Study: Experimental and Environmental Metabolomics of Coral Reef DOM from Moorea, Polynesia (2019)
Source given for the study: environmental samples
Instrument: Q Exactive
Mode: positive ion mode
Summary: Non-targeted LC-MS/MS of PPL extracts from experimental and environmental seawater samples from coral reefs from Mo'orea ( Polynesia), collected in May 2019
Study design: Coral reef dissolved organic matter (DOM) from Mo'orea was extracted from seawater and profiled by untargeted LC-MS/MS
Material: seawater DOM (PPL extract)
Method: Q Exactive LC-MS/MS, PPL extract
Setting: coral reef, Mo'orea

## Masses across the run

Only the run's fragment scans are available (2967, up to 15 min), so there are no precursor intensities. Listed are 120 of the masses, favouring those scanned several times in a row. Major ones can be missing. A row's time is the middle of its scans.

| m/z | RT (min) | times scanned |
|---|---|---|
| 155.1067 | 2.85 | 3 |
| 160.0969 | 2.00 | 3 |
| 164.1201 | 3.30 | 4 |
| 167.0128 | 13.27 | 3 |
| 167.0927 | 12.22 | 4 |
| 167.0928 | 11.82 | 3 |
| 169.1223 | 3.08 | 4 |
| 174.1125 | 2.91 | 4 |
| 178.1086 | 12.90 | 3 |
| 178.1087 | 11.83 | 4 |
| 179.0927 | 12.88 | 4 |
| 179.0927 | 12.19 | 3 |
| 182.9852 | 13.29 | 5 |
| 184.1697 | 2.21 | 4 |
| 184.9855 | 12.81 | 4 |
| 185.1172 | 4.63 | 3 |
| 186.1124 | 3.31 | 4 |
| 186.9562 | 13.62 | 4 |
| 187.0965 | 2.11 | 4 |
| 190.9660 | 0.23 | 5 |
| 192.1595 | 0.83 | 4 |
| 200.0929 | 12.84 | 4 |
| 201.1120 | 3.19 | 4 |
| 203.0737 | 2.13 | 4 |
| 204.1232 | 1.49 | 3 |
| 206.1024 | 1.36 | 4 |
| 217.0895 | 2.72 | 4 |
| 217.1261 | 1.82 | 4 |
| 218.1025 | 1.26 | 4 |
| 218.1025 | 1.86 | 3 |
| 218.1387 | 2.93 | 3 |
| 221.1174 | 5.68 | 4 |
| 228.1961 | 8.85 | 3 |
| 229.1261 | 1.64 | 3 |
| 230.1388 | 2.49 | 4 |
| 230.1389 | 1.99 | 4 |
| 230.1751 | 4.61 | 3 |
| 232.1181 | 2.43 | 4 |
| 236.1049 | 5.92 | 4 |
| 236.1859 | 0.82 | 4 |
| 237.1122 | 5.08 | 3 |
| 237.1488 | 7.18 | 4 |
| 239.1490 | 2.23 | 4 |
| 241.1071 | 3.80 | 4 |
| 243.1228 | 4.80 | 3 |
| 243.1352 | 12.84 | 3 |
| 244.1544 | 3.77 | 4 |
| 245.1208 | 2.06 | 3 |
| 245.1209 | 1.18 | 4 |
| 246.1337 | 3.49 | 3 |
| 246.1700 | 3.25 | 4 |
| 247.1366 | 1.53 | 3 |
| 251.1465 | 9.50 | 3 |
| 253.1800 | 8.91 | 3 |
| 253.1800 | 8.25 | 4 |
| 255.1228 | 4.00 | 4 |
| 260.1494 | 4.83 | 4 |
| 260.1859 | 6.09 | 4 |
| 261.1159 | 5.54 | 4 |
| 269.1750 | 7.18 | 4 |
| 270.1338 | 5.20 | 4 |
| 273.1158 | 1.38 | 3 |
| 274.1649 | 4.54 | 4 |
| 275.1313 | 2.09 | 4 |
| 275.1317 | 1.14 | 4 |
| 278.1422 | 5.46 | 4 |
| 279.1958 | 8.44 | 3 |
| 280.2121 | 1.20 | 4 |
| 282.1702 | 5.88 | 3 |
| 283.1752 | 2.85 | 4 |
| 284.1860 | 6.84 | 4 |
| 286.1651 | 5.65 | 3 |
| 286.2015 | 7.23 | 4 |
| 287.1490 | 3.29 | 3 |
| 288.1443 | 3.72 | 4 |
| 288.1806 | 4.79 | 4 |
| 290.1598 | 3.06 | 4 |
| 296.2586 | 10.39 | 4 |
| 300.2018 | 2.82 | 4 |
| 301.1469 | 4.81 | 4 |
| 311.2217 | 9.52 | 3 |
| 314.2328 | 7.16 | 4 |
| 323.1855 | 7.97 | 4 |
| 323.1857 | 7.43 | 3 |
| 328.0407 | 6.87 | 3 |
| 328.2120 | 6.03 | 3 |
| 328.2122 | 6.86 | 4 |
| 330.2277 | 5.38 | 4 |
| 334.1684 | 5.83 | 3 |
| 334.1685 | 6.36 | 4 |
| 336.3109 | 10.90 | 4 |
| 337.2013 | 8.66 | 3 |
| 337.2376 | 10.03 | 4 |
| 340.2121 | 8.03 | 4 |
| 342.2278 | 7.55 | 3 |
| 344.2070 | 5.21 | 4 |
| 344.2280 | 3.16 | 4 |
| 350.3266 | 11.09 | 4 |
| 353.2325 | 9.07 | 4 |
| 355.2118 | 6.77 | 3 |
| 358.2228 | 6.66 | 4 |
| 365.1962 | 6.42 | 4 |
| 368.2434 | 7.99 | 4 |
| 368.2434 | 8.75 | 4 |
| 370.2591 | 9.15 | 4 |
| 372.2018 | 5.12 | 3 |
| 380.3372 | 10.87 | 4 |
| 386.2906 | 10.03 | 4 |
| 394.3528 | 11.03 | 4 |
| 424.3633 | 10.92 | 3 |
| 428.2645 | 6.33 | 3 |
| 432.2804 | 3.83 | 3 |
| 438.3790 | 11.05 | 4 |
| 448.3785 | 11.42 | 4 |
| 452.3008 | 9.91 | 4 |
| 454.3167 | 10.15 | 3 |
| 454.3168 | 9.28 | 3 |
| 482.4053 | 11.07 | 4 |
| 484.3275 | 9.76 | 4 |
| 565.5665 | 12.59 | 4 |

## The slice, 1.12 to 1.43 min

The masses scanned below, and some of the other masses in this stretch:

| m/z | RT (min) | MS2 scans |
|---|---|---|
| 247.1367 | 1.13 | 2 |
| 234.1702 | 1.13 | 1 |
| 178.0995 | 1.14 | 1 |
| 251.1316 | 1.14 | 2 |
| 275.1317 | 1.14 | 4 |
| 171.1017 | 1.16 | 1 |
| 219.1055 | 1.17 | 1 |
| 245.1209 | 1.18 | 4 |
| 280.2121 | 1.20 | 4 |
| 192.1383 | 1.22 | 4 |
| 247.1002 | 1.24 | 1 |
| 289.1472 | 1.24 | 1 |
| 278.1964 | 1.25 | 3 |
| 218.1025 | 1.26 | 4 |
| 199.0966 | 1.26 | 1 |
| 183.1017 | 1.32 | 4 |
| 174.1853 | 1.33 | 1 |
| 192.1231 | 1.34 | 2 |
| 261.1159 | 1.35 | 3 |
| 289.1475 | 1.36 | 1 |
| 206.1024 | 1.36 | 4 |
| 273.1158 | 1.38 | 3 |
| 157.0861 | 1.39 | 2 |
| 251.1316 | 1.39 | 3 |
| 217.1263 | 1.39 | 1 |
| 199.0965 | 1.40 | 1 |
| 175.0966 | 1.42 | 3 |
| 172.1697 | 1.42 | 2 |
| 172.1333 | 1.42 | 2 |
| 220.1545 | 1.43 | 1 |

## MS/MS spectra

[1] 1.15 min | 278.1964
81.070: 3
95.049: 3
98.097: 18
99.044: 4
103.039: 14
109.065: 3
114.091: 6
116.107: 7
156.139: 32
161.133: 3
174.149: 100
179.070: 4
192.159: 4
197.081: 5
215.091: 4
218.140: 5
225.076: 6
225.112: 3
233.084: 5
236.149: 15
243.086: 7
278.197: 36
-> C13H28NO5+; most likely C13H27NO5 as [M+H]+. No structure assigned. (p = 0.85).
Fragment ions: 278.197 C13H28NO5+ precursor; 236.149 C10H22NO5+ (C3H6 lost); 218.140 C10H20NO4+ (C3H8O lost); 174.149 C9H20NO2+; 156.139 C9H18NO+; 116.107 C6H14NO+; 114.091 C6H12NO+; 103.039 C4H7O3+; 98.097 C6H12N+

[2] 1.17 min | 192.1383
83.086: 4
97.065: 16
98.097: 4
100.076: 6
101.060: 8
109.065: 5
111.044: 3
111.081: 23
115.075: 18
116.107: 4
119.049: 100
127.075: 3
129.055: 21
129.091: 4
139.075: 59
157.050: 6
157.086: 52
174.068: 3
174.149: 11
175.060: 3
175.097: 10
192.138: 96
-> Composition C12H18NO+; not identified further.

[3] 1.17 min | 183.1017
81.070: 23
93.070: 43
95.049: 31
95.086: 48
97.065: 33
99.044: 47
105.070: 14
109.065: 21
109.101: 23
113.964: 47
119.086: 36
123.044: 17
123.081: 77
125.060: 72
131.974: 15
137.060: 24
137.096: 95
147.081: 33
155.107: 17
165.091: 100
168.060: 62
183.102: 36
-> Composition C10H15O3+; not identified further. (p = 1.00).
Fragment ions: 183.102 C10H15O3+ precursor; 165.091 C10H13O2+ (H2O lost); 155.107 C9H15O2+ (CO lost); 147.081 C10H11O+ (2 H2O lost); 137.096 C9H13O+ (CH2O2 lost); 137.060 C8H9O2+ (C2H6O lost); 125.060 C7H9O2+ (C3H6O lost); 123.044 C7H7O2+ (C3H8O lost); 119.086 C9H11+ (CH2O2 + H2O lost); 109.101 C8H13+ (C2H2O3 lost); 109.065 C7H9O+ (C3H6O2 lost); 105.070 C8H9+ (C2H6O3 lost); 99.044 C5H7O2+ (C5H8O lost); 97.065 C6H9O+ (C4H6O2 lost); 95.086 C7H11+ (C3H4O3 lost); 95.049 C6H7O+ (C4H8O2 lost); 93.070 C7H9+ (C3H6O3 lost); 81.070 C6H9+

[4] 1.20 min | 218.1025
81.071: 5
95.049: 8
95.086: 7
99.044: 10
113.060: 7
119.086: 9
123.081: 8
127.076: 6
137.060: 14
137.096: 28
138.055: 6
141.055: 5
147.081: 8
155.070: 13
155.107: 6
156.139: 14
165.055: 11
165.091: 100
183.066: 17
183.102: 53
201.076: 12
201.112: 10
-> Tentative composition C9H16NO5+. Much of the strong signal is not assigned to this ion.

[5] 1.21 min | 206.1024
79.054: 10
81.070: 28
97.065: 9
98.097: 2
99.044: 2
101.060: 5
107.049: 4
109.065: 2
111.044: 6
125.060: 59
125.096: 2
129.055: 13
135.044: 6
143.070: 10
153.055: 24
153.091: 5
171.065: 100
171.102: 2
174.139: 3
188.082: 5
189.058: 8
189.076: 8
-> C8H16NO5+; most likely C8H12O5 as [M+NH4]+. No structure assigned. (p = 0.99).
Fragment ions: 189.076 C8H13O5+ (NH3 lost); 171.065 C8H11O4+ (H2O + NH3 lost); 153.055 C8H9O3+ (2 H2O + NH3 lost); 143.070 C7H11O3+ (CH5NO2 lost); 135.044 C8H7O2+; 129.055 C6H9O3+ (C2H7NO2 lost); 125.060 C7H9O2+; 111.044 C6H7O2+; 101.060 C5H9O2+; 97.065 C6H9O+; 81.070 C6H9+; 79.054 C6H7+

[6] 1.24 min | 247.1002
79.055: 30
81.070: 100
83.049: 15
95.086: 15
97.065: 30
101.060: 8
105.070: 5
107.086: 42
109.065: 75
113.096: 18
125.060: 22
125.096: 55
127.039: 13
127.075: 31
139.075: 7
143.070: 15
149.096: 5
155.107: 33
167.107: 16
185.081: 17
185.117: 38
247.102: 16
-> Ranked ion formulas (unconfirmed): C11H19O4S+ 0.80. Top candidate: [M+H]+ of C11H18O4S. Under C11H19O4S+: assigned product ions: 185.117 C10H17O3+, 185.081 C9H13O4+, 167.107 C10H15O2+, 155.107 C9H15O2+, 143.070 C7H11O3+, 139.075 C8H11O2+, 127.075 C7H11O2+, 127.039 C6H7O3+, 125.096 C8H13O+, 125.060 C7H9O2+, 113.096 C7H13O+, 109.065 C7H9O+, 107.086 C8H11+, 105.070 C8H9+, 101.060 C5H9O2+, 97.065 C6H9O+, 95.086 C7H11+, 83.049 C5H7O+, 81.070 C6H9+, 79.055 C6H7+. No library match.

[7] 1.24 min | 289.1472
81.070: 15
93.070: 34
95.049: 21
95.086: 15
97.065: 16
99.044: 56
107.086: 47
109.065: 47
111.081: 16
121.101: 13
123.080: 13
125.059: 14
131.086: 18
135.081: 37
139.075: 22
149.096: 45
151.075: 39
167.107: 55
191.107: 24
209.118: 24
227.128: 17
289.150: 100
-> Ranked ion formulas (unconfirmed): C14H25O4S+ 0.90. Top candidate: [M+H]+ of C14H24O4S. Under C14H25O4S+: peaks explained: 227.128 C12H19O4+, 209.118 C12H17O3+, 191.107 C12H15O2+, 167.107 C10H15O2+, 151.075 C9H11O2+, 139.075 C8H11O2+, 131.086 C10H11+, 125.059 C7H9O2+, 111.081 C7H11O+, 109.065 C7H9O+, 107.086 C8H11+, 99.044 C5H7O2+, 97.065 C6H9O+, 95.086 C7H11+, 95.049 C6H7O+, 93.070 C7H9+, 81.070 C6H9+. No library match.

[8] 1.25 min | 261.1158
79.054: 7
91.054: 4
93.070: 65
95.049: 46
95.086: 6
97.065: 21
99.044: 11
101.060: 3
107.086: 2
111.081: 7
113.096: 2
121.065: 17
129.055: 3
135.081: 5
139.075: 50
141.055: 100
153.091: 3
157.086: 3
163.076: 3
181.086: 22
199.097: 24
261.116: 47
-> Ranked ion formulas (unconfirmed): C12H21O4S+ 0.87. Under C12H21O4S+: fragments: 199.097 C10H15O4+, 181.086 C10H13O3+, 141.055 C7H9O3+, 139.075 C8H11O2+, 121.065 C8H9O+, 111.081 C7H11O+, 99.044 C5H7O2+, 97.065 C6H9O+, 95.086 C7H11+, 95.049 C6H7O+, 93.070 C7H9+, 91.054 C7H7+, 79.054 C6H7+. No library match.

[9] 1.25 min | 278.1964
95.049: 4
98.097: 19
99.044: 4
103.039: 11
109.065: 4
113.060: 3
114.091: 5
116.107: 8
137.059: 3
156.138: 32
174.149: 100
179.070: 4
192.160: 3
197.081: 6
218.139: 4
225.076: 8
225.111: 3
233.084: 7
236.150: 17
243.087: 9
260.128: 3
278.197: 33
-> Composition C13H28NO5+; not identified further. (p = 0.95).
Fragment ions: 278.197 C13H28NO5+ precursor; 236.150 C10H22NO5+ (C3H6 lost); 174.149 C9H20NO2+; 156.138 C9H18NO+; 116.107 C6H14NO+; 114.091 C6H12NO+; 103.039 C4H7O3+; 98.097 C6H12N+

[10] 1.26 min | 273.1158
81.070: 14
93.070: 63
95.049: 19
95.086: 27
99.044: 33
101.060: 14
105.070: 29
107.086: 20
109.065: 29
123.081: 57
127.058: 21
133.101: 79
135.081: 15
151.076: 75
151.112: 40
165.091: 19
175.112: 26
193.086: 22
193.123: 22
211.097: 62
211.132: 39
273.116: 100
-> Losses from the precursor: C6H10O4 to 127.058. Ranked ion formulas (unconfirmed): C13H21O4S+ 0.89. Top candidate: [M+H]+ of C13H20O4S. Under C13H21O4S+: peaks explained: 211.132 C12H19O3+, 211.097 C11H15O4+, 193.123 C12H17O2+, 193.086 C11H13O3+, 175.112 C12H15O+, 165.091 C10H13O2+, 151.112 C10H15O+, 151.076 C9H11O2+, 127.058 C7H11S+, 109.065 C7H9O+, 107.086 C8H11+, 105.070 C8H9+, 101.060 C5H9O2+, 99.044 C5H7O2+, 95.086 C7H11+, 95.049 C6H7O+, 93.070 C7H9+, 81.070 C6H9+. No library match.

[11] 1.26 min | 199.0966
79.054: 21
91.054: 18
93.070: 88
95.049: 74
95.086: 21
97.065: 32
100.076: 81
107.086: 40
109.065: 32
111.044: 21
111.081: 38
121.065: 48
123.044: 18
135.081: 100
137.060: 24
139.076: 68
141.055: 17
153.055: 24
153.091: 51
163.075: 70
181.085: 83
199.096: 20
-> C10H15O4+; most likely C10H14O4 as [M+H]+. No structure assigned. (p = 0.94).
Fragment ions: 199.096 C10H15O4+ precursor; 181.085 C10H13O3+ (H2O lost); 163.075 C10H11O2+ (2 H2O lost); 153.091 C9H13O2+ (CH2O2 lost); 153.055 C8H9O3+ (C2H6O lost); 141.055 C7H9O3+ (C3H6O lost); 139.076 C8H11O2+ (C2H4O2 lost); 137.060 C8H9O2+ (C2H6O2 lost); 123.044 C7H7O2+ (C3H8O2 lost); 121.065 C8H9O+ (C2H6O3 lost); 111.081 C7H11O+ (C3H4O3 lost); 111.044 C6H7O2+ (C4H8O2 lost); 109.065 C7H9O+ (C3H6O3 lost); 107.086 C8H11+ (C2H4O4 lost); 97.065 C6H9O+; 95.086 C7H11+; 95.049 C6H7O+; 93.070 C7H9+; 91.054 C7H7+; 79.054 C6H7+

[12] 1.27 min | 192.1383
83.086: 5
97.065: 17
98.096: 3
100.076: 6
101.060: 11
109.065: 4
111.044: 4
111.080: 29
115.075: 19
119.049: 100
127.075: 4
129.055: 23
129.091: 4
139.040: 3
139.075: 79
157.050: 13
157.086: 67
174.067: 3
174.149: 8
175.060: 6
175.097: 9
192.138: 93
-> Composition C12H18NO+; not identified further.

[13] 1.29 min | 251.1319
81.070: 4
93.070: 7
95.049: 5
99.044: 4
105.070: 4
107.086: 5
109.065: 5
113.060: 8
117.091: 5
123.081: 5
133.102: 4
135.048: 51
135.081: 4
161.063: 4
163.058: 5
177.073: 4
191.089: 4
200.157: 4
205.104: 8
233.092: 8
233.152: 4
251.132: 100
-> Small ions: 117.091 C6H13O2+, 107.086 C8H11+, 105.070 C8H9+, 93.070 C7H9+, 81.070 C6H9+. Ranked ion formulas (unconfirmed): C11H23O4S+ 0.43. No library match.

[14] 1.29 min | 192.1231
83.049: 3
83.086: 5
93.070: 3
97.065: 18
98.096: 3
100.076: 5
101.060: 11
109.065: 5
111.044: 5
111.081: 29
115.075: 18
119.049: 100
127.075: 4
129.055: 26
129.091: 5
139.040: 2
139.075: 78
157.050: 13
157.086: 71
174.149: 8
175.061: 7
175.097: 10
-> C8H18NO4+; most likely C8H14O4 as [M+NH4]+. No structure assigned. (p = 0.96).
Fragment ions: 175.097 C8H15O4+ (NH3 lost); 157.086 C8H13O3+ (H2O + NH3 lost); 139.075 C8H11O2+ (2 H2O + NH3 lost); 129.091 C7H13O2+ (CH5NO2 lost); 129.055 C6H9O3+; 127.075 C7H11O2+; 115.075 C6H11O2+ (C2H7NO2 lost); 111.081 C7H11O+; 111.044 C6H7O2+; 109.065 C7H9O+; 101.060 C5H9O2+ (C3H9NO2 lost); 97.065 C6H9O+; 83.086 C6H11+

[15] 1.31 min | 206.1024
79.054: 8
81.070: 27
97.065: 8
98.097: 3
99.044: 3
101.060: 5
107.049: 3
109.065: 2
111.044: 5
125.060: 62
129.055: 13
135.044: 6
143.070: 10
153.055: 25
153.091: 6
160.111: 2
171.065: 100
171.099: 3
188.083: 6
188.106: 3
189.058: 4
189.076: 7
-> C8H16NO5+; most likely C8H12O5 as [M+NH4]+. No structure assigned. (p = 0.99).
Fragment ions: 189.076 C8H13O5+ (NH3 lost); 171.065 C8H11O4+ (H2O + NH3 lost); 153.055 C8H9O3+ (2 H2O + NH3 lost); 143.070 C7H11O3+ (CH5NO2 lost); 135.044 C8H7O2+; 129.055 C6H9O3+ (C2H7NO2 lost); 125.060 C7H9O2+; 111.044 C6H7O2+; 101.060 C5H9O2+; 97.065 C6H9O+; 81.070 C6H9+; 79.054 C6H7+

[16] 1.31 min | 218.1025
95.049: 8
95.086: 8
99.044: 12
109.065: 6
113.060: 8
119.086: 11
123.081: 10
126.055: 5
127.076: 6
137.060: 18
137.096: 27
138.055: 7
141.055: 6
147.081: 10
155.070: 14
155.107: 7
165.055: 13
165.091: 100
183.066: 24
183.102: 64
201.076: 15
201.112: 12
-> Tentative composition C9H16NO5+. Much of the strong signal is not assigned to this ion.

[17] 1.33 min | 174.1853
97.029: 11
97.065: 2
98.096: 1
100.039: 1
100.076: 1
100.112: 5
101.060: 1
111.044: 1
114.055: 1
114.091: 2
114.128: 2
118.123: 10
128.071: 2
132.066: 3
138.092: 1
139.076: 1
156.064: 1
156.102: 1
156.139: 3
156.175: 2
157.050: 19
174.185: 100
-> C10H24NO+; most likely C10H23NO as [M+H]+. No structure assigned.

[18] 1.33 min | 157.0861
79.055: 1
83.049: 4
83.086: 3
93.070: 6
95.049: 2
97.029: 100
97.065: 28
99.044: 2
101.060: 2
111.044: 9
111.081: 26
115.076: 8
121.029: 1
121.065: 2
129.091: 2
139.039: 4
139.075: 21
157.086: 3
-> Elutes with scan 14, and together they fit one molecule, C8H14O4, as [M+NH4]+ there and [M+H-H2O]+ here. That would make the ion C8H13O3+.
Fragment ions: 157.086 C8H13O3+ precursor; 139.075 C8H11O2+ (H2O lost); 115.076 C6H11O2+ (C2H2O lost); 111.081 C7H11O+ (CH2O2 lost); 111.044 C6H7O2+ (C2H6O lost); 97.065 C6H9O+ (C2H4O2 lost); 97.029 C5H5O2+ (C3H8O lost); 93.070 C7H9+ (CH2O2 + H2O lost); 83.049 C5H7O+ (C3H6O2 lost)

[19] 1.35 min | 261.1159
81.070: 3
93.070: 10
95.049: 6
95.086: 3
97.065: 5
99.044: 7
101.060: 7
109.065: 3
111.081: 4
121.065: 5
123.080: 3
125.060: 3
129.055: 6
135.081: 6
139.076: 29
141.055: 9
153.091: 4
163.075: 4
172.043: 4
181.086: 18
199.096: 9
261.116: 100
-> Ranked ion formulas (unconfirmed): C12H21O4S+ 0.82. Under C12H21O4S+: fragment formulas: 199.096 C10H15O4+, 181.086 C10H13O3+, 163.075 C10H11O2+, 153.091 C9H13O2+, 141.055 C7H9O3+, 139.076 C8H11O2+, 129.055 C6H9O3+, 125.060 C7H9O2+, 121.065 C8H9O+, 111.081 C7H11O+, 109.065 C7H9O+, 101.060 C5H9O2+, 99.044 C5H7O2+, 97.065 C6H9O+, 95.086 C7H11+, 95.049 C6H7O+, 93.070 C7H9+, 81.070 C6H9+. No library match.

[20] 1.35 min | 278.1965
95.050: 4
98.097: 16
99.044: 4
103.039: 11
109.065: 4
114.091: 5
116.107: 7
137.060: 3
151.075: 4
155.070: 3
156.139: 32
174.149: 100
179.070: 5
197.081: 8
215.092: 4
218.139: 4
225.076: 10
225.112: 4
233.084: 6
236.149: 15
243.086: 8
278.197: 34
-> C13H28NO5+; most likely C13H27NO5 as [M+H]+. No structure assigned. (p = 0.85).
Fragment ions: 278.197 C13H28NO5+ precursor; 236.149 C10H22NO5+ (C3H6 lost); 218.139 C10H20NO4+ (C3H8O lost); 174.149 C9H20NO2+; 156.139 C9H18NO+; 151.075 C9H11O2+; 116.107 C6H14NO+; 114.091 C6H12NO+; 109.065 C7H9O+; 103.039 C4H7O3+; 98.097 C6H12N+

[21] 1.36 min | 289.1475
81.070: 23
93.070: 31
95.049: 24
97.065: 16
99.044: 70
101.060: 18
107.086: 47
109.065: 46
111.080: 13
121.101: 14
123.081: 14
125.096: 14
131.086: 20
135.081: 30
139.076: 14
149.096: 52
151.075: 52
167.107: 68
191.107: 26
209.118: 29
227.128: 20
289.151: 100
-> Ranked ion formulas (unconfirmed): C14H25O4S+ 0.67. Top candidate: [M+H]+ of C14H24O4S. Under C14H25O4S+: assigned ions: 227.128 C12H19O4+, 209.118 C12H17O3+, 191.107 C12H15O2+, 167.107 C10H15O2+, 151.075 C9H11O2+, 139.076 C8H11O2+, 131.086 C10H11+, 125.096 C8H13O+, 111.080 C7H11O+, 109.065 C7H9O+, 107.086 C8H11+, 101.060 C5H9O2+, 99.044 C5H7O2+, 97.065 C6H9O+, 95.049 C6H7O+, 93.070 C7H9+, 81.070 C6H9+. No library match.

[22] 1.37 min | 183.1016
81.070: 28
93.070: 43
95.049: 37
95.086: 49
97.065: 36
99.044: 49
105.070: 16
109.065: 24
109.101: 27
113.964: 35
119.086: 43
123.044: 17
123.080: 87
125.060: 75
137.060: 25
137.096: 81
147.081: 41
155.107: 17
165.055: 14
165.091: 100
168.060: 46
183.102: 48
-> Composition C10H15O3+; not identified further. (p = 1.00).
Fragment ions: 183.102 C10H15O3+ precursor; 165.091 C10H13O2+ (H2O lost); 155.107 C9H15O2+ (CO lost); 147.081 C10H11O+ (2 H2O lost); 137.096 C9H13O+ (CH2O2 lost); 137.060 C8H9O2+ (C2H6O lost); 125.060 C7H9O2+ (C3H6O lost); 123.044 C7H7O2+ (C3H8O lost); 119.086 C9H11+ (CH2O2 + H2O lost); 109.101 C8H13+ (C2H2O3 lost); 109.065 C7H9O+ (C3H6O2 lost); 105.070 C8H9+ (C2H6O3 lost); 99.044 C5H7O2+ (C5H8O lost); 97.065 C6H9O+ (C4H6O2 lost); 95.086 C7H11+ (C3H4O3 lost); 95.049 C6H7O+ (C4H8O2 lost); 93.070 C7H9+ (C3H6O3 lost); 81.070 C6H9+

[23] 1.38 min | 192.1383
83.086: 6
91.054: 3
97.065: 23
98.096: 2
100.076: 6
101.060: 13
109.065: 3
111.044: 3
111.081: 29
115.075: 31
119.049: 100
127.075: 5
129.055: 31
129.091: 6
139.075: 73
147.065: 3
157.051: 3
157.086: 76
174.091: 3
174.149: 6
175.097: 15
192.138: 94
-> Composition C12H18NO+; not identified further.

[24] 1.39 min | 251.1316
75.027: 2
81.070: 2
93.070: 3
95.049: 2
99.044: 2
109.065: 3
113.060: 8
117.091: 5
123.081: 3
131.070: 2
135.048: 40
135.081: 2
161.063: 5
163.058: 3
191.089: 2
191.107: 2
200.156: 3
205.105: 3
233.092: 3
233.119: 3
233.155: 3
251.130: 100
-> Ranked ion formulas (unconfirmed): C11H23O4S+ 0.70. Top candidate: [M+H]+ of C11H22O4S. Under C11H23O4S+: assigned product ions: 163.058 C10H11S+, 161.063 C7H13O2S+, 135.048 C5H11O2S+, 131.070 C6H11O3+, 117.091 C6H13O2+, 113.060 C6H9O2+, 109.065 C7H9O+, 99.044 C5H7O2+, 95.049 C6H7O+, 93.070 C7H9+, 81.070 C6H9+, 75.027 C3H7S+. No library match.

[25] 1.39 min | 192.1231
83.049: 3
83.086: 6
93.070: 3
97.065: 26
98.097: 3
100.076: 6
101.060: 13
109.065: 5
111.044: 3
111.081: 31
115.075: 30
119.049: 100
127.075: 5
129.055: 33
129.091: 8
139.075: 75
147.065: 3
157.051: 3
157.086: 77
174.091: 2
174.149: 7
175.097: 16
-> C8H18NO4+; most likely C8H14O4 as [M+NH4]+. No structure assigned. (p = 0.96).
Fragment ions: 175.097 C8H15O4+ (NH3 lost); 157.086 C8H13O3+ (H2O + NH3 lost); 139.075 C8H11O2+ (2 H2O + NH3 lost); 129.091 C7H13O2+ (CH5NO2 lost); 129.055 C6H9O3+; 127.075 C7H11O2+; 115.075 C6H11O2+ (C2H7NO2 lost); 111.081 C7H11O+; 109.065 C7H9O+; 101.060 C5H9O2+ (C3H9NO2 lost); 97.065 C6H9O+; 83.086 C6H11+

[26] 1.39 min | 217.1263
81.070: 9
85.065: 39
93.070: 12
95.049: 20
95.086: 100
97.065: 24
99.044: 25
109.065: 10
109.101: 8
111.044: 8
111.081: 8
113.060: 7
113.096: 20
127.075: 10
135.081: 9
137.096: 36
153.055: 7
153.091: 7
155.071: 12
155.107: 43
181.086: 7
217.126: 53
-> C10H18NO4+; most likely C10H14O4 as [M+NH4]+. No structure assigned. The selected precursor is its M+1 isotope peak. (p = 0.71)

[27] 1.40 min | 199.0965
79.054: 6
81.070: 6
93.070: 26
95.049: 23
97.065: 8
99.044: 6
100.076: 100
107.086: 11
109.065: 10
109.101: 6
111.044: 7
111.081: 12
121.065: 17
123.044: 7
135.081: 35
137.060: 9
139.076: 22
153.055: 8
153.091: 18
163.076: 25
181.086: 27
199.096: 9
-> C10H15O4+; most likely C10H14O4 as [M+H]+. No structure assigned. (p = 0.95).
Fragment ions: 199.096 C10H15O4+ precursor; 181.086 C10H13O3+ (H2O lost); 163.076 C10H11O2+ (2 H2O lost); 153.091 C9H13O2+ (CH2O2 lost); 153.055 C8H9O3+ (C2H6O lost); 139.076 C8H11O2+ (C2H4O2 lost); 137.060 C8H9O2+ (C2H6O2 lost); 123.044 C7H7O2+ (C3H8O2 lost); 121.065 C8H9O+ (C2H6O3 lost); 111.081 C7H11O+ (C3H4O3 lost); 111.044 C6H7O2+ (C4H8O2 lost); 109.101 C8H13+ (C2H2O4 lost); 109.065 C7H9O+ (C3H6O3 lost); 107.086 C8H11+ (C2H4O4 lost); 99.044 C5H7O2+; 97.065 C6H9O+; 95.049 C6H7O+; 93.070 C7H9+; 81.070 C6H9+; 79.054 C6H7+

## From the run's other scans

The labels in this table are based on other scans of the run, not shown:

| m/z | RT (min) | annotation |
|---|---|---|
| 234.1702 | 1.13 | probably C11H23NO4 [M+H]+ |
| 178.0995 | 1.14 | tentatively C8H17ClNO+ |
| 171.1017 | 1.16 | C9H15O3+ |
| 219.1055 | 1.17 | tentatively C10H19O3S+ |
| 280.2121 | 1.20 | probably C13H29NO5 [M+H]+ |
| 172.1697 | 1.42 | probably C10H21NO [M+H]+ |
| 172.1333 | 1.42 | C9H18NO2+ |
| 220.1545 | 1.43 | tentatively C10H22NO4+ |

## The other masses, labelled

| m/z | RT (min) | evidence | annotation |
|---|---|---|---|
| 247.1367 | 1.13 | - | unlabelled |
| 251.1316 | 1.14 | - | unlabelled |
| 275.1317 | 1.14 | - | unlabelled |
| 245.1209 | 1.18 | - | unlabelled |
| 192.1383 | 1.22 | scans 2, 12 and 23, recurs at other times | probably C12H18NO+ (perhaps background, or a peak's tail) |
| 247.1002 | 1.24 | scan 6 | unlabelled |
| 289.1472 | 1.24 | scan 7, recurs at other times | unlabelled (perhaps background, or a peak's tail) |
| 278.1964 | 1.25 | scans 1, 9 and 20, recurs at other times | probably C13H27NO5 [M+H]+ (perhaps background, or a peak's tail) |
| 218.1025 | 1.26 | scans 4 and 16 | tentatively C9H16NO5+ (the spectrum may be mixed) |
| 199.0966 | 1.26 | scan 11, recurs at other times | probably C10H14O4 [M+H]+ (perhaps background, or a peak's tail) |
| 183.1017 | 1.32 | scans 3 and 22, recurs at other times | C10H15O3+ (perhaps background, or a peak's tail) |
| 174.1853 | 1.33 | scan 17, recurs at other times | probably C10H23NO [M+H]+ (perhaps background, or a peak's tail) |
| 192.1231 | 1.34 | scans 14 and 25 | probably C8H14O4 [M+NH4]+ |
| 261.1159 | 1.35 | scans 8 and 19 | unlabelled |
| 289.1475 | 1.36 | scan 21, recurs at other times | unlabelled (perhaps background, or a peak's tail) |
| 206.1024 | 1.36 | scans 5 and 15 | probably C8H12O5 [M+NH4]+ |
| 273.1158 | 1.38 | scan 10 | unlabelled |
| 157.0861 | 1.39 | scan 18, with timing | probably [M+H-H2O]+ of the molecule that gives 192.1231 (C8H14O4) |
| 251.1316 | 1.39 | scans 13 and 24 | unlabelled |
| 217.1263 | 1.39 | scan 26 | perhaps an isotope peak of C10H18NO4+ |
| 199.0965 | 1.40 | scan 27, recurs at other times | probably C10H14O4 [M+H]+ (perhaps background, or a peak's tail) |
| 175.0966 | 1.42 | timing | probably [M+H]+ of the molecule that gives 192.1231 (C8H14O4) |

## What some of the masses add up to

- At 1.34 min, 3 masses probably come from one molecule, C8H14O4: 192.1231 [M+NH4]+, 175.0966 [M+H]+ and 157.0861 [M+H-H2O]+.